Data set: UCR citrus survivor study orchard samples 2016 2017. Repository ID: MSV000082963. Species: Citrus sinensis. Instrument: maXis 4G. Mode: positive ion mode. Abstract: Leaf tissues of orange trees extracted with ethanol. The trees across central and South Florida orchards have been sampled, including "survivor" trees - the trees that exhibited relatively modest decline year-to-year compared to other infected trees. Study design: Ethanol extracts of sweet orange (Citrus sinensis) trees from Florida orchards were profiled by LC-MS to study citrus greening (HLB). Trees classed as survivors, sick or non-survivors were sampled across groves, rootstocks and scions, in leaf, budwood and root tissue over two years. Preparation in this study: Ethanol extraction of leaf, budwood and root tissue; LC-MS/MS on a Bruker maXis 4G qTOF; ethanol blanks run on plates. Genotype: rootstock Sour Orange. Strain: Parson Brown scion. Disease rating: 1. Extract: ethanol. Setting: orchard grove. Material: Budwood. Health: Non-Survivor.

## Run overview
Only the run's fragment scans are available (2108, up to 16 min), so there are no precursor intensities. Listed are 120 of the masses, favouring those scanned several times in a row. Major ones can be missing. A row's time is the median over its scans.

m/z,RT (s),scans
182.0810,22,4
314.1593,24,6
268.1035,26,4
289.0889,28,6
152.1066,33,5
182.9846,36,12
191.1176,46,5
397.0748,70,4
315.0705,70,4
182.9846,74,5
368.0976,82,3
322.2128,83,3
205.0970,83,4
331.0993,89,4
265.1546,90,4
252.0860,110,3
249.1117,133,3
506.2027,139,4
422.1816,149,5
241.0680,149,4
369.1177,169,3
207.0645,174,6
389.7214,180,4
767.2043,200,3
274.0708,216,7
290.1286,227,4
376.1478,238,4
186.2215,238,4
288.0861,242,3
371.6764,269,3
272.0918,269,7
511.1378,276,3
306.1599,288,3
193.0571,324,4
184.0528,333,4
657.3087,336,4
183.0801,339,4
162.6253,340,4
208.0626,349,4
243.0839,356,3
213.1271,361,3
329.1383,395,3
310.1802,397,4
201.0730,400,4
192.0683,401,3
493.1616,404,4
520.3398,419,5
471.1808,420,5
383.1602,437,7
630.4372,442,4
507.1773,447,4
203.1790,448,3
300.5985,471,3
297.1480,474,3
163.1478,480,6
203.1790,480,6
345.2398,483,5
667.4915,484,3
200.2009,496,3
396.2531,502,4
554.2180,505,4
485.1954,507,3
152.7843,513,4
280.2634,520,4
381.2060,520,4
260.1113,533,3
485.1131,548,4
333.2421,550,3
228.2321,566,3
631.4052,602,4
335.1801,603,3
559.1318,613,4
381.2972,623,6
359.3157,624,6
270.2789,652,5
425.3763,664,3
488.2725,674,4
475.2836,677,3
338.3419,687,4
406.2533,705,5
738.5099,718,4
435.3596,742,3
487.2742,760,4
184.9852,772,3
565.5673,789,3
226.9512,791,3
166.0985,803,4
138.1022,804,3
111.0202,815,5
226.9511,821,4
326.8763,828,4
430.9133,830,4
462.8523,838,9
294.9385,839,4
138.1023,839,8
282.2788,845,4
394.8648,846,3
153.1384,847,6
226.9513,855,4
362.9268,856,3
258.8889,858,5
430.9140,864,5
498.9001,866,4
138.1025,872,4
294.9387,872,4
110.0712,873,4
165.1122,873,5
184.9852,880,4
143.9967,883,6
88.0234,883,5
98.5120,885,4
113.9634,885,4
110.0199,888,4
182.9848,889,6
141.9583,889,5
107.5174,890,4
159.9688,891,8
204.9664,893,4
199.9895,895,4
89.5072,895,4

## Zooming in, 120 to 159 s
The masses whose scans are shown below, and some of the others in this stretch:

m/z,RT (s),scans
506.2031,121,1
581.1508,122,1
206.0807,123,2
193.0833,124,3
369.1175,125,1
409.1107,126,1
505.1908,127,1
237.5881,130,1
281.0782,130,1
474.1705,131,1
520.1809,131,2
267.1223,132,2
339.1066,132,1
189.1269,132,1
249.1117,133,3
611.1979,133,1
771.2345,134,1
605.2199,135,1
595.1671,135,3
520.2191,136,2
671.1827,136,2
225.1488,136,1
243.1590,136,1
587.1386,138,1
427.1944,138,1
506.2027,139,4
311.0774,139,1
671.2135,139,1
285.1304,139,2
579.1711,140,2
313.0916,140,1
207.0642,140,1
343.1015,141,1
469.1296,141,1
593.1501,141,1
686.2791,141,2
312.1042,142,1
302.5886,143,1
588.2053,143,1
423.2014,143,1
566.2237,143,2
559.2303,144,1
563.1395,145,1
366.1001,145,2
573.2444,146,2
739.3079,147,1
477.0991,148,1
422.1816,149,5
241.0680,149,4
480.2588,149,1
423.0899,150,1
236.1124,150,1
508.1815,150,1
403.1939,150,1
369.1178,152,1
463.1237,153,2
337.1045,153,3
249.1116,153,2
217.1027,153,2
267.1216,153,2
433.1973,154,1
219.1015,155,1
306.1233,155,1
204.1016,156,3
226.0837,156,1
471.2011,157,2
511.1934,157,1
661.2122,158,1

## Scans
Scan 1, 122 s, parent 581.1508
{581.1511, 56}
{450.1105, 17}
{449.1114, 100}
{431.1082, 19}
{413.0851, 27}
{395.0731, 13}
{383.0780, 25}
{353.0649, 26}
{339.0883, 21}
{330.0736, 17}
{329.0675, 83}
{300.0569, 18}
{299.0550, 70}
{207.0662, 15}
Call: Composition C26H29O15+; not identified further. This scan alone may not settle the call.

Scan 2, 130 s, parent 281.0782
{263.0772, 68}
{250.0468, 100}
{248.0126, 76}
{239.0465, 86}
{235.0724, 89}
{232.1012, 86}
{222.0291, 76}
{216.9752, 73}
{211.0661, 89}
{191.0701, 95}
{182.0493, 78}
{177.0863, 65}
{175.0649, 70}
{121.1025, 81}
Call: Composition C15H14NaO4+; not identified further. Another ion of the same compound would help confirm this.

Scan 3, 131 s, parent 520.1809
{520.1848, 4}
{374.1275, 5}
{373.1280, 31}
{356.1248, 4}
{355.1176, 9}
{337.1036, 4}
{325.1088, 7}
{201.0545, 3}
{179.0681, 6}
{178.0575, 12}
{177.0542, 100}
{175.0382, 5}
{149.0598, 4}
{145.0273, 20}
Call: Composition C25H30NO11+; not identified further.
Assigned peaks: 145.0273 C9H5O2+; 175.0382 C10H7O3+; 177.0542 C10H9O3+; 355.1176 C20H19O6+; 373.1280 C20H21O7+; 520.1848 precursor

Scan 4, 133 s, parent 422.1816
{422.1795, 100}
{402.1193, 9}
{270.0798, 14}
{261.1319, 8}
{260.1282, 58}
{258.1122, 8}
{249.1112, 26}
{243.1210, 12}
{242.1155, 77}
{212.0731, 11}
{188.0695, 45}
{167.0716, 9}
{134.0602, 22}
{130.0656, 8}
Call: C21H28NO8+; most likely C21H27NO8 as [M+H]+. No structure assigned.
Assigned peaks: 130.0656 C9H8N+; 134.0602 C8H8NO+; 188.0695 C11H10NO2+; 242.1155 C12H18O5+•; 249.1112 C14H17O4+; 258.1122 C15H16NO3+; 260.1282 C15H18NO3+; 422.1795 precursor
Structure candidates for C21H27NO8 [M+H]+, most likely first: 0.12 COc1c2c(nc3ccccc13)OC(C)(C)C(OC1OC(CO)C(O)C(O)C1O)C2 (in silico); 0.88 other

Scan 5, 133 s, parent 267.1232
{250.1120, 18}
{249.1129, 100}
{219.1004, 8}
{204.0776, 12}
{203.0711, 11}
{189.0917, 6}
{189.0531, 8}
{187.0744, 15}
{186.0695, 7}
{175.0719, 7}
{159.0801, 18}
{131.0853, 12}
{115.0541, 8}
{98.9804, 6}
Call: Composition C14H19O5+; not identified further. This scan alone may not settle the call.

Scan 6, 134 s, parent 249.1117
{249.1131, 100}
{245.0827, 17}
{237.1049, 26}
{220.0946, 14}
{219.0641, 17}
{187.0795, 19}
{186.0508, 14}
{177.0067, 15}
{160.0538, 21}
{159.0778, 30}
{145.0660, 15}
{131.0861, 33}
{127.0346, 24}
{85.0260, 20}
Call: Best ion formula, uncertain: C14H17O4+. Some main peaks are unassigned, so the spectrum may be mixed.

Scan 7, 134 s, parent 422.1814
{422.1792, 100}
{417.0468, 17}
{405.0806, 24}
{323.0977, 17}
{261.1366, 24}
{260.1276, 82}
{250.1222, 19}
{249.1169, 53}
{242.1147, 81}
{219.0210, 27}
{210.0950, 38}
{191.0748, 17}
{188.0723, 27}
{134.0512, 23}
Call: Composition C21H28NO8+; not identified further. This scan alone may not settle the call.

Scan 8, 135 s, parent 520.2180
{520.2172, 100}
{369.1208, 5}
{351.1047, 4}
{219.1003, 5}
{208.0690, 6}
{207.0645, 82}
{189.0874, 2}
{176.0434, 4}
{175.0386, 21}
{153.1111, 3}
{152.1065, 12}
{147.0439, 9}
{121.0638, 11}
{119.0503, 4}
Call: C26H34NO10+; most likely C26H33NO10 as [M+H]+. No structure assigned.
Assigned peaks: 121.0638 C8H9O+; 147.0439 C9H7O2+; 152.1065 C9H14NO+; 175.0386 C10H7O3+; 207.0645 C11H11O4+; 219.1003 C13H15O3+; 520.2172 precursor
Structure candidates for C26H33NO10 [M+H]+, most likely first: 0.21 CNCCc1ccc(OC2OC(COC(=O)C=Cc3cc(OC)c(O)c(OC)c3)C(O)C(O)C2O)cc1 (in silico); 0.79 other

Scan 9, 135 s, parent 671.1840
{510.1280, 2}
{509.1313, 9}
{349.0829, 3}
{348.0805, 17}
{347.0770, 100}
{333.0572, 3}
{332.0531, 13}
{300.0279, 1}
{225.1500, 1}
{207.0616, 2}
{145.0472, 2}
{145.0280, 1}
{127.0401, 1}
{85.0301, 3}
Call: Tentatively COc1cc(-c2oc3cc(OC4OC(CO)C(O)C(O)C4O)c(OC)c(O)c3c(=O)c2OC2OC(CO)C(O)C(O)C2O)ccc1O or a related isomer (C29H34O18, [M+H]+). This scan alone may not settle the call.
Assigned peaks: 332.0531 C16H12O8+•; 347.0770 C17H15O8+

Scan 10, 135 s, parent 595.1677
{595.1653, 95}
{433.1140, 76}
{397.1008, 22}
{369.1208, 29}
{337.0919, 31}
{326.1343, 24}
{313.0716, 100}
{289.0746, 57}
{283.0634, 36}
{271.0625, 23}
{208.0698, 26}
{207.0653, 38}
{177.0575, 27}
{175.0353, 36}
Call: Composition C27H31O15+; not identified further. This scan alone may not settle the call.

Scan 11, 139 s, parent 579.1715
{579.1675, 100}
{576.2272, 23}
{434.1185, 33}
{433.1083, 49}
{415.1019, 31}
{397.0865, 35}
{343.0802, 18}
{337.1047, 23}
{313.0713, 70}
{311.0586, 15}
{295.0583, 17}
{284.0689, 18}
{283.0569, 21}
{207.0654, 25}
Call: Tentatively Vitexin-2''-O-rhamnoside, CC1OC(OC2C(c3c(O)cc(O)c4c(=O)cc(-c5ccc(O)cc5)oc34)OC(CO)C(O)C2O)C(O)C(O)C1O or a related isomer (C27H30O14, [M+H]+).

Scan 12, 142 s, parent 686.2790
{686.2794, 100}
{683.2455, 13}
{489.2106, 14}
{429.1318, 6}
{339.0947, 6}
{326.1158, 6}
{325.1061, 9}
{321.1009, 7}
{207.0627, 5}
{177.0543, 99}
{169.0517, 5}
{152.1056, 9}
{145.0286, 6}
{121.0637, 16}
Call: Best ion formula, uncertain: C35H44NO13+. This scan alone may not settle the call.
Assigned peaks: 121.0637 C8H9O+; 145.0286 C9H5O2+; 177.0543 C10H9O3+; 325.1061 C19H17O5+; 489.2106 C26H33O9+; 686.2794 precursor

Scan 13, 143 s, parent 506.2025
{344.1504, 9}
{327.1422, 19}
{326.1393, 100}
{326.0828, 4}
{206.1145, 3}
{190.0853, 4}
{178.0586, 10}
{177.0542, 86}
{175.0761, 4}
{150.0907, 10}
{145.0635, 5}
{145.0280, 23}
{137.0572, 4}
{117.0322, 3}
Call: C25H32NO10+; most likely C25H31NO10 as [M+H]+. No structure assigned. Likely class: Fatty Acyls.
Assigned peaks: 145.0280 C9H5O2+; 150.0907 C9H12NO+; 175.0761 C11H11O2+; 177.0542 C10H9O3+; 190.0853 C11H12NO2+; 326.1393 C19H20NO4+

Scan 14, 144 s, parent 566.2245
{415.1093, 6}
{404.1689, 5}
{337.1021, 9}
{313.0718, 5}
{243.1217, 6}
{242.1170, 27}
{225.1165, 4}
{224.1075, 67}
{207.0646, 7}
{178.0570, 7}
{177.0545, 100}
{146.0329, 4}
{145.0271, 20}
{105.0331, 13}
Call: C27H36NO12+; most likely C27H35NO12 as [M+H]+. No structure assigned. This scan alone may not settle the call.
Assigned peaks: 105.0331 C7H5O+; 177.0545 C10H9O3+; 207.0646 C11H11O4+; 224.1075 C15H14NO+; 242.1170 C15H16NO2+; 404.1689 C21H26NO7+

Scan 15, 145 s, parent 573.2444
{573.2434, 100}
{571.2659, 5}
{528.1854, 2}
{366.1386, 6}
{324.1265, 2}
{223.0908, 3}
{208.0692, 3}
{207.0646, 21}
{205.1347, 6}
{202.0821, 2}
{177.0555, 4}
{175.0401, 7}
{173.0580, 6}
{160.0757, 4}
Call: Best ion formula, uncertain: C29H37N2O10+. This scan alone may not settle the call.

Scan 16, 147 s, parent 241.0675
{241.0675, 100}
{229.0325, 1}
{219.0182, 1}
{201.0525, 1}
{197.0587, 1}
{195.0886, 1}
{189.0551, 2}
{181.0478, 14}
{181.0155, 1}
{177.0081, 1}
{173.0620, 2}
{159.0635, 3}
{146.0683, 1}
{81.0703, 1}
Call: [M+Na]+ of C9H14O6; best candidate, uncertain: triacetin, CC(=O)OCC(COC(C)=O)OC(C)=O.
Assigned peaks: 81.0703 C6H9+; 159.0635 C5H12NaO4+; 181.0478 C7H10NaO4+; 241.0675 precursor
Structure candidates for C9H14O6 [M+Na]+, most likely first: 0.61 triacetin, CC(=O)OCC(COC(C)=O)OC(C)=O; 0.39 other

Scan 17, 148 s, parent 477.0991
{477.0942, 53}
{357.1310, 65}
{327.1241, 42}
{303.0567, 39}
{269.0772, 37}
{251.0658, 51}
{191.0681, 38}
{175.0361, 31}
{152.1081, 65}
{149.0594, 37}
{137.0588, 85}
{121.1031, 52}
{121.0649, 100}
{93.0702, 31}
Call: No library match. No confident formula. Fragments with one fitting formula: 121.0649 C8H9O+, 93.0702 C7H9+.

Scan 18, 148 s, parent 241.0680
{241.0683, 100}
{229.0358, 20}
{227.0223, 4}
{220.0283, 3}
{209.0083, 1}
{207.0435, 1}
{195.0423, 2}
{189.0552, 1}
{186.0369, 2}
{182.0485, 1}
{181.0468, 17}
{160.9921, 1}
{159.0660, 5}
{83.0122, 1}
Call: Composition C9H14NaO6+; not identified further.

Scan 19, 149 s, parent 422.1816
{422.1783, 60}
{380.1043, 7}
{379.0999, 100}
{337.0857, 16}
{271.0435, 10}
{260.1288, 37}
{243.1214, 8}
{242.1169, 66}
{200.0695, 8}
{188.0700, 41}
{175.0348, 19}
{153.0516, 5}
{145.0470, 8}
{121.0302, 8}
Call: C21H28NO8+; most likely C21H27NO8 as [M+H]+. No structure assigned. This scan alone may not settle the call.
Assigned peaks: 188.0700 C11H10NO2+; 200.0695 C12H10NO2+; 242.1169 C15H16NO2+; 260.1288 C15H18NO3+; 271.0435 C11H11O8+; 422.1783 precursor

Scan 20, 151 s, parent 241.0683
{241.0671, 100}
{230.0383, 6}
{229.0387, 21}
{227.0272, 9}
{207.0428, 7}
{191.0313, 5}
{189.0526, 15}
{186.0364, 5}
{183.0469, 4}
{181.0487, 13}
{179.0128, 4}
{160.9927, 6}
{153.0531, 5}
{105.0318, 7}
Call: Best ion formula, uncertain: C9H14NaO6+.

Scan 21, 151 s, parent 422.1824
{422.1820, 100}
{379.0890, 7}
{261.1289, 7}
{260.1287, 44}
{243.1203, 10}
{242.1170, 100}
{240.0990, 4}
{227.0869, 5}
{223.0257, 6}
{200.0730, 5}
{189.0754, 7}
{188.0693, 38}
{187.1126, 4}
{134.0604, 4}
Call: C21H28NO8+; most likely C21H27NO8 as [M+H]+. No structure assigned. Likely class: Quinolines and derivatives. This scan alone may not settle the call.
Assigned peaks: 134.0604 C8H8NO+; 242.1170 C15H16NO2+; 260.1287 C15H18NO3+; 422.1820 precursor

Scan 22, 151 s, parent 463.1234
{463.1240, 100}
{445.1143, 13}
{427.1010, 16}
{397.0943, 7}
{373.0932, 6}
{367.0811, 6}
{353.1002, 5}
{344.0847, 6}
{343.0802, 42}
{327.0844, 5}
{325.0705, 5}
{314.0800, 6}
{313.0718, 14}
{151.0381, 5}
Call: Composition C22H23O11+; not identified further.
Assigned peaks: 151.0381 C8H7O3+; 325.0705 C18H13O6+; 343.0802 C18H15O7+; 353.1002 C20H17O6+; 367.0811 C20H15O7+; 427.1010 C22H19O9+; 463.1240 precursor

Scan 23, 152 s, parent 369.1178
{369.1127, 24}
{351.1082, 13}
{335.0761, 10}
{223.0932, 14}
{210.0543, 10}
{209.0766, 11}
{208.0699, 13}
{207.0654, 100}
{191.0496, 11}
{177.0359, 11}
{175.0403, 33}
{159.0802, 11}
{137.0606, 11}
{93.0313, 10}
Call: C17H21O9+; most likely C17H20O9 as [M+H]+. No structure assigned. This scan alone may not settle the call.
Assigned peaks: 159.0802 C11H11O+; 207.0654 C11H11O4+; 335.0761 C16H15O8+; 351.1082 C17H19O8+
Structure candidates for C17H22O10 [M+H-H2O]+, most likely first: 0.12 Sinapoylhexoside, COc1cc(C=CC(=O)OC2OC(CO)C(O)C(O)C2O)cc(OC)c1O; 0.88 other

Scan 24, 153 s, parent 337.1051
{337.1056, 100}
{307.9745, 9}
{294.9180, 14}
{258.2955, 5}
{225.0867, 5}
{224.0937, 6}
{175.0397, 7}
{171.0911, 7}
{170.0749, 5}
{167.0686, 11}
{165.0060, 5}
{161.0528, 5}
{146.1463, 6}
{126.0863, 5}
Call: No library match. No confident formula. Fragments with one fitting formula: 171.0911 C11H11N2+.

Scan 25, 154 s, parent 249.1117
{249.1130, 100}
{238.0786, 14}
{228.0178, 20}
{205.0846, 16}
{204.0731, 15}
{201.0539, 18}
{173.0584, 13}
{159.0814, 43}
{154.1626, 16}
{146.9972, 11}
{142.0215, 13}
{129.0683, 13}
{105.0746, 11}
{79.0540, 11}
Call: Best ion formula, uncertain: C14H17O4+.

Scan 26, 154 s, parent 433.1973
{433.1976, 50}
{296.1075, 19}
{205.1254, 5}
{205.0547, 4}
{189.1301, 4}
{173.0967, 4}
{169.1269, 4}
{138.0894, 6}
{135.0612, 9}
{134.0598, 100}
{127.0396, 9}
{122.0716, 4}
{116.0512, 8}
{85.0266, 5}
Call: C22H29N2O7+; most likely C22H28N2O7 as [M+H]+. No structure assigned. This scan alone may not settle the call.
Assigned peaks: 127.0396 C6H7O3+; 134.0598 C8H8NO+; 173.0967 C12H13O+; 433.1976 precursor
Structure candidates for C22H28N2O7 [M+H]+, most likely first: 0.17 CNc1ccccc1C(=O)OCC1OC(Oc2ccc(CCN)cc2)C(O)C(O)C1O (in silico); 0.83 other

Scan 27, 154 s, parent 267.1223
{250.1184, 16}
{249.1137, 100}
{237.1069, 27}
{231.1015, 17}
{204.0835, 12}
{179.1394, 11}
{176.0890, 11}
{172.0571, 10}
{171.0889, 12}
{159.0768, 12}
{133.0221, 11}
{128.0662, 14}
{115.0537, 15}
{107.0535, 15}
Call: Best ion formula, uncertain: C14H19O5+.

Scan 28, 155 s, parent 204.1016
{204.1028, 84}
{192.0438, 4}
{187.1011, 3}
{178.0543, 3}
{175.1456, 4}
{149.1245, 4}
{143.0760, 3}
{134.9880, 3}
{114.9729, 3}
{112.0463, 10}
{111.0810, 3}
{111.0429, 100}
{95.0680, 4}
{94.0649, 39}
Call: Composition C12H14NO2+; not identified further. This scan alone may not settle the call.

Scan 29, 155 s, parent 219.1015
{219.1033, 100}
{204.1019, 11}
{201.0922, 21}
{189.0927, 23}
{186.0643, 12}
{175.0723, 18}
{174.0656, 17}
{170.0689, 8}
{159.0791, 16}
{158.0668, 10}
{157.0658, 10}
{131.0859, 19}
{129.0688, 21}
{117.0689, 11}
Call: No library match. No confident formula. Fragments with one fitting formula: 131.0859 C10H11+.

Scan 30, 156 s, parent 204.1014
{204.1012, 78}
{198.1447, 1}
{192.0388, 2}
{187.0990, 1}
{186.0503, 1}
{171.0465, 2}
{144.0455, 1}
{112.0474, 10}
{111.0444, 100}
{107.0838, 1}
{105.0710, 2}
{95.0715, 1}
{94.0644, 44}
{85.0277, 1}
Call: Composition C12H14NO2+; not identified further.
Assigned peaks: 94.0644 C6H8N+; 111.0444 C6H7O2+; 204.1012 precursor
Structure candidates for C12H13NO2 [M+H]+, most likely first: 0.18 [5-(anilinomethyl)furan-2-yl]methanol, OCc1ccc(CNc2ccccc2)o1; 0.82 other

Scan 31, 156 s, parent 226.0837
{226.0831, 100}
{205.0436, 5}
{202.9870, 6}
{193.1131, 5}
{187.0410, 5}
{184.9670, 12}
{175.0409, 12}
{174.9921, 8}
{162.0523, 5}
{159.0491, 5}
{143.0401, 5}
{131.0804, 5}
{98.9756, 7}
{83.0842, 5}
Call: Composition C12H13NNaO2+; not identified further. Another ion of the same compound would help confirm this.

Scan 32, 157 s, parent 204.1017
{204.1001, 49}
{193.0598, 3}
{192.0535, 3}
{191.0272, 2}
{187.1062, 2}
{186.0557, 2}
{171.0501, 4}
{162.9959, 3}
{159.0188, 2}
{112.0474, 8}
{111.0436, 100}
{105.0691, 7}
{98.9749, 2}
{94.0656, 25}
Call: C12H14NO2+; most likely C12H13NO2 as [M+H]+. No structure assigned. This scan alone may not settle the call.
Assigned peaks: 94.0656 C6H8N+; 105.0691 C8H9+; 111.0436 C6H7O2+; 204.1001 precursor

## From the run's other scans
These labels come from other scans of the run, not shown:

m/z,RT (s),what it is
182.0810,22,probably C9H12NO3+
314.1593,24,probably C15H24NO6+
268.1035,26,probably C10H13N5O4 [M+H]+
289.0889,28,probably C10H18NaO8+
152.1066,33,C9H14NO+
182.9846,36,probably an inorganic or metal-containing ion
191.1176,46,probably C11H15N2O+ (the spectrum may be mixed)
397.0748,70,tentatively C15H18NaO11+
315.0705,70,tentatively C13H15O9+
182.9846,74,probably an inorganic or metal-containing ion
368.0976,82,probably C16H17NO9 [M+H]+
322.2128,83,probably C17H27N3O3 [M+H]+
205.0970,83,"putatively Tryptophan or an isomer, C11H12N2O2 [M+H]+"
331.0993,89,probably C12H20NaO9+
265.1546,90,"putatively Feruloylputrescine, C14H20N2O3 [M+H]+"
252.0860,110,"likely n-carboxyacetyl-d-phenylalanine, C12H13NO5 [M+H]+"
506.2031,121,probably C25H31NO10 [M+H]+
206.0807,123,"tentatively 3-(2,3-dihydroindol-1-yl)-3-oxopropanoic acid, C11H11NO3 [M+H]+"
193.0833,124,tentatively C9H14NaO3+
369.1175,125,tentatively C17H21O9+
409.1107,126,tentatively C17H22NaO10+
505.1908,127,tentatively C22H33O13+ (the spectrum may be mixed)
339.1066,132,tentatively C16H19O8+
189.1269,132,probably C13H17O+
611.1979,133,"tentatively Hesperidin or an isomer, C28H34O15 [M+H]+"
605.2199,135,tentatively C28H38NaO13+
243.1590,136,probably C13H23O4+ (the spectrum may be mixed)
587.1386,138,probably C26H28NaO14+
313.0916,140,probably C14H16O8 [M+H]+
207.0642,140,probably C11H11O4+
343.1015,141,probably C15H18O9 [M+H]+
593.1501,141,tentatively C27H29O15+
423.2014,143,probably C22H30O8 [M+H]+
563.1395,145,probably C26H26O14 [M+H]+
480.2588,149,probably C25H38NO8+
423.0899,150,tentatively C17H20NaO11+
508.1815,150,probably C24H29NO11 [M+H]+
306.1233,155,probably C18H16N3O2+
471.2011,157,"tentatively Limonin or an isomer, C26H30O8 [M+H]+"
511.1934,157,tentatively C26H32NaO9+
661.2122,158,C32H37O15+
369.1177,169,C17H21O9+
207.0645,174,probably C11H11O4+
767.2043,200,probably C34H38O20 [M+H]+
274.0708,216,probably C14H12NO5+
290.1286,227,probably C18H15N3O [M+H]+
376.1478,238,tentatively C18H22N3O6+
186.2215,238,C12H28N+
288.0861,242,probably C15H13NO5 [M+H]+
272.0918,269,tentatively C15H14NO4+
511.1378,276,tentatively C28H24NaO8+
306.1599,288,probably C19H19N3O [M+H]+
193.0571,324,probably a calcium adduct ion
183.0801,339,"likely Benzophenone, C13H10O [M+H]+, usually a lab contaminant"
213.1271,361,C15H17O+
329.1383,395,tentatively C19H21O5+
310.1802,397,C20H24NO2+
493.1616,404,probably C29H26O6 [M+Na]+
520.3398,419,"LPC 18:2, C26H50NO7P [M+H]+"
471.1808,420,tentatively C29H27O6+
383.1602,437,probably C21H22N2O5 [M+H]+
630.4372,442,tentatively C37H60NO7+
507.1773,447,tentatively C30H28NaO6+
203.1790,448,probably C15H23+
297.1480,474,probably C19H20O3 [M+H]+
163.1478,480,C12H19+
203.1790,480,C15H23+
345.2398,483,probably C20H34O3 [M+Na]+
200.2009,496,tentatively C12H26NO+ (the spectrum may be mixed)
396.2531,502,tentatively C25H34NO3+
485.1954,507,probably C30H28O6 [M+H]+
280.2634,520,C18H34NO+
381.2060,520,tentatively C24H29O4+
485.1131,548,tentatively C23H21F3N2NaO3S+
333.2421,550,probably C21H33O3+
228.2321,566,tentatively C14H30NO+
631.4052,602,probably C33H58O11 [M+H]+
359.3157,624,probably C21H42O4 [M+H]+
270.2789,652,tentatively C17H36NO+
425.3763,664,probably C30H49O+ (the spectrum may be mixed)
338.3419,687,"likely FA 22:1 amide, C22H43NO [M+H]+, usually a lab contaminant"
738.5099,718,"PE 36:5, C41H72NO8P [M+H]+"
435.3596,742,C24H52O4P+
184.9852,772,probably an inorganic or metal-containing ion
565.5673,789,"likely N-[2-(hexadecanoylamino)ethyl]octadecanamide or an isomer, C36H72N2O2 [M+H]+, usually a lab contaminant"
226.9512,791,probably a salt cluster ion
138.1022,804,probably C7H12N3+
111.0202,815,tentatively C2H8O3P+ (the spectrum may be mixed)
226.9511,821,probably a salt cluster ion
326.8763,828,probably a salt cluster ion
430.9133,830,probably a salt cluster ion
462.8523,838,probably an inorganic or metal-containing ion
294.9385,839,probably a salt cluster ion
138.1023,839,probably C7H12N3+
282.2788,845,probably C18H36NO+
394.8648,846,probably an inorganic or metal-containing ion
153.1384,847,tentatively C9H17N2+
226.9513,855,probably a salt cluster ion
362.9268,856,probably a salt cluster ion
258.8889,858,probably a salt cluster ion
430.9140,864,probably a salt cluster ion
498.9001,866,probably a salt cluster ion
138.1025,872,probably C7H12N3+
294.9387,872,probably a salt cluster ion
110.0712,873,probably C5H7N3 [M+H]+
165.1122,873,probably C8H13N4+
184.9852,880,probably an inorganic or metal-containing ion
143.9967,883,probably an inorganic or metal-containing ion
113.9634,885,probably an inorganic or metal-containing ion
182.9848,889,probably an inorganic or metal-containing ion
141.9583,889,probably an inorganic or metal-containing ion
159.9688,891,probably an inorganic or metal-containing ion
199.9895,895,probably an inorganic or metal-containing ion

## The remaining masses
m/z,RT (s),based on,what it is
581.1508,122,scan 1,probably C26H29O15+
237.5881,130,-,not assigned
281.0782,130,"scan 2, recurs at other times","probably C15H14NaO4+ (perhaps background, or a peak's tail)"
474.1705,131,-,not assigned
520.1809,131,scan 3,C25H30NO11+
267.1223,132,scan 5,probably C14H19O5+
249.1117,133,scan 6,tentatively C14H17O4+ (the spectrum may be mixed)
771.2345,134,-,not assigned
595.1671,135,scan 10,probably C27H31O15+
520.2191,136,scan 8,probably C26H33NO10 [M+H]+
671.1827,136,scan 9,"tentatively COc1cc(-c2oc3cc(OC4OC(CO)C(O)C(O)C4O)c(OC)c(O)c3c(=O)c2OC2OC(CO)C(O)C(O)C2O)ccc1O or an isomer, C29H34O18 [M+H]+"
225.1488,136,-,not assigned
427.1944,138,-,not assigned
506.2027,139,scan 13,probably C25H31NO10 [M+H]+
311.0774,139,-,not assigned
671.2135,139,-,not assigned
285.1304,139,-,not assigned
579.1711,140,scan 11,"tentatively Vitexin-2''-O-rhamnoside or an isomer, C27H30O14 [M+H]+"
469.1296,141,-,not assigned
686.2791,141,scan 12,tentatively C35H44NO13+
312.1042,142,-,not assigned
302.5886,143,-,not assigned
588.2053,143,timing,probably [M+Na]+ of the molecule that gives 566.2237 (C27H35NO12)
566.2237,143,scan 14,probably C27H35NO12 [M+H]+
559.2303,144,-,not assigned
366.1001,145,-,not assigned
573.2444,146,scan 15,tentatively C29H37N2O10+
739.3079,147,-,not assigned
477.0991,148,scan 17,not assigned
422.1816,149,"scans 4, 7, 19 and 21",probably C21H27NO8 [M+H]+
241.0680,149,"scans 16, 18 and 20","tentatively triacetin, C9H14O6 [M+Na]+"
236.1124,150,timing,probably [M+NH4]+ of the molecule that gives 241.0680 (tentatively triacetin)
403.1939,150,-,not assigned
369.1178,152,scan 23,probably C17H20O9 [M+H]+
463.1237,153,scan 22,C22H23O11+
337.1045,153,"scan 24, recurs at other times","not assigned (perhaps background, or a peak's tail)"
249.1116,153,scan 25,tentatively C14H17O4+
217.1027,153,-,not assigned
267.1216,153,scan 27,tentatively C14H19O5+
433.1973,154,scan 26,probably C22H28N2O7 [M+H]+
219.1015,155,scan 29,not assigned
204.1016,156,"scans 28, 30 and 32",probably C12H13NO2 [M+H]+
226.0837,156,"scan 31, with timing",probably [M+Na]+ of the molecule that gives 204.1016 (C12H13NO2)
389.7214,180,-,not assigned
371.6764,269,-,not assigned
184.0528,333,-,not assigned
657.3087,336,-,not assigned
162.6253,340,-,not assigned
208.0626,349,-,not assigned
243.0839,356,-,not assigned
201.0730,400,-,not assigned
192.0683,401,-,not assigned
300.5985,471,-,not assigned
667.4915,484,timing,probably [2M+Na]+ of the molecule that gives 345.2398 (C20H34O3)
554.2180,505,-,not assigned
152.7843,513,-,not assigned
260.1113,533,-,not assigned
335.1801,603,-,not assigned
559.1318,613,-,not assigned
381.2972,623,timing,probably [M+Na]+ of the molecule that gives 359.3157 (C21H42O4)
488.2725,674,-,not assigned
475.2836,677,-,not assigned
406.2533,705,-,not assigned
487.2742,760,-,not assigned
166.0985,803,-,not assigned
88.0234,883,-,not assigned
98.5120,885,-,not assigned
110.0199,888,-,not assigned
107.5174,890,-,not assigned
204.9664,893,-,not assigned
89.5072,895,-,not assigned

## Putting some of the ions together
- At 143 s, 2 masses probably come from one molecule, C27H35NO12: 566.2237 [M+H]+ and 588.2053 [M+Na]+.
- At 149 s, 2 masses probably come from one molecule, tentatively triacetin (C9H14O6): 241.0680 [M+Na]+ and 236.1124 [M+NH4]+.
- At 156 s, 2 masses probably come from one molecule, C12H13NO2: 204.1016 [M+H]+ and 226.0837 [M+Na]+.
- At 483 s, 2 masses probably come from one molecule, C20H34O3: 345.2398 [M+Na]+ and 667.4915 [2M+Na]+.
- At 624 s, 2 masses probably come from one molecule, C21H42O4: 359.3157 [M+H]+ and 381.2972 [M+Na]+.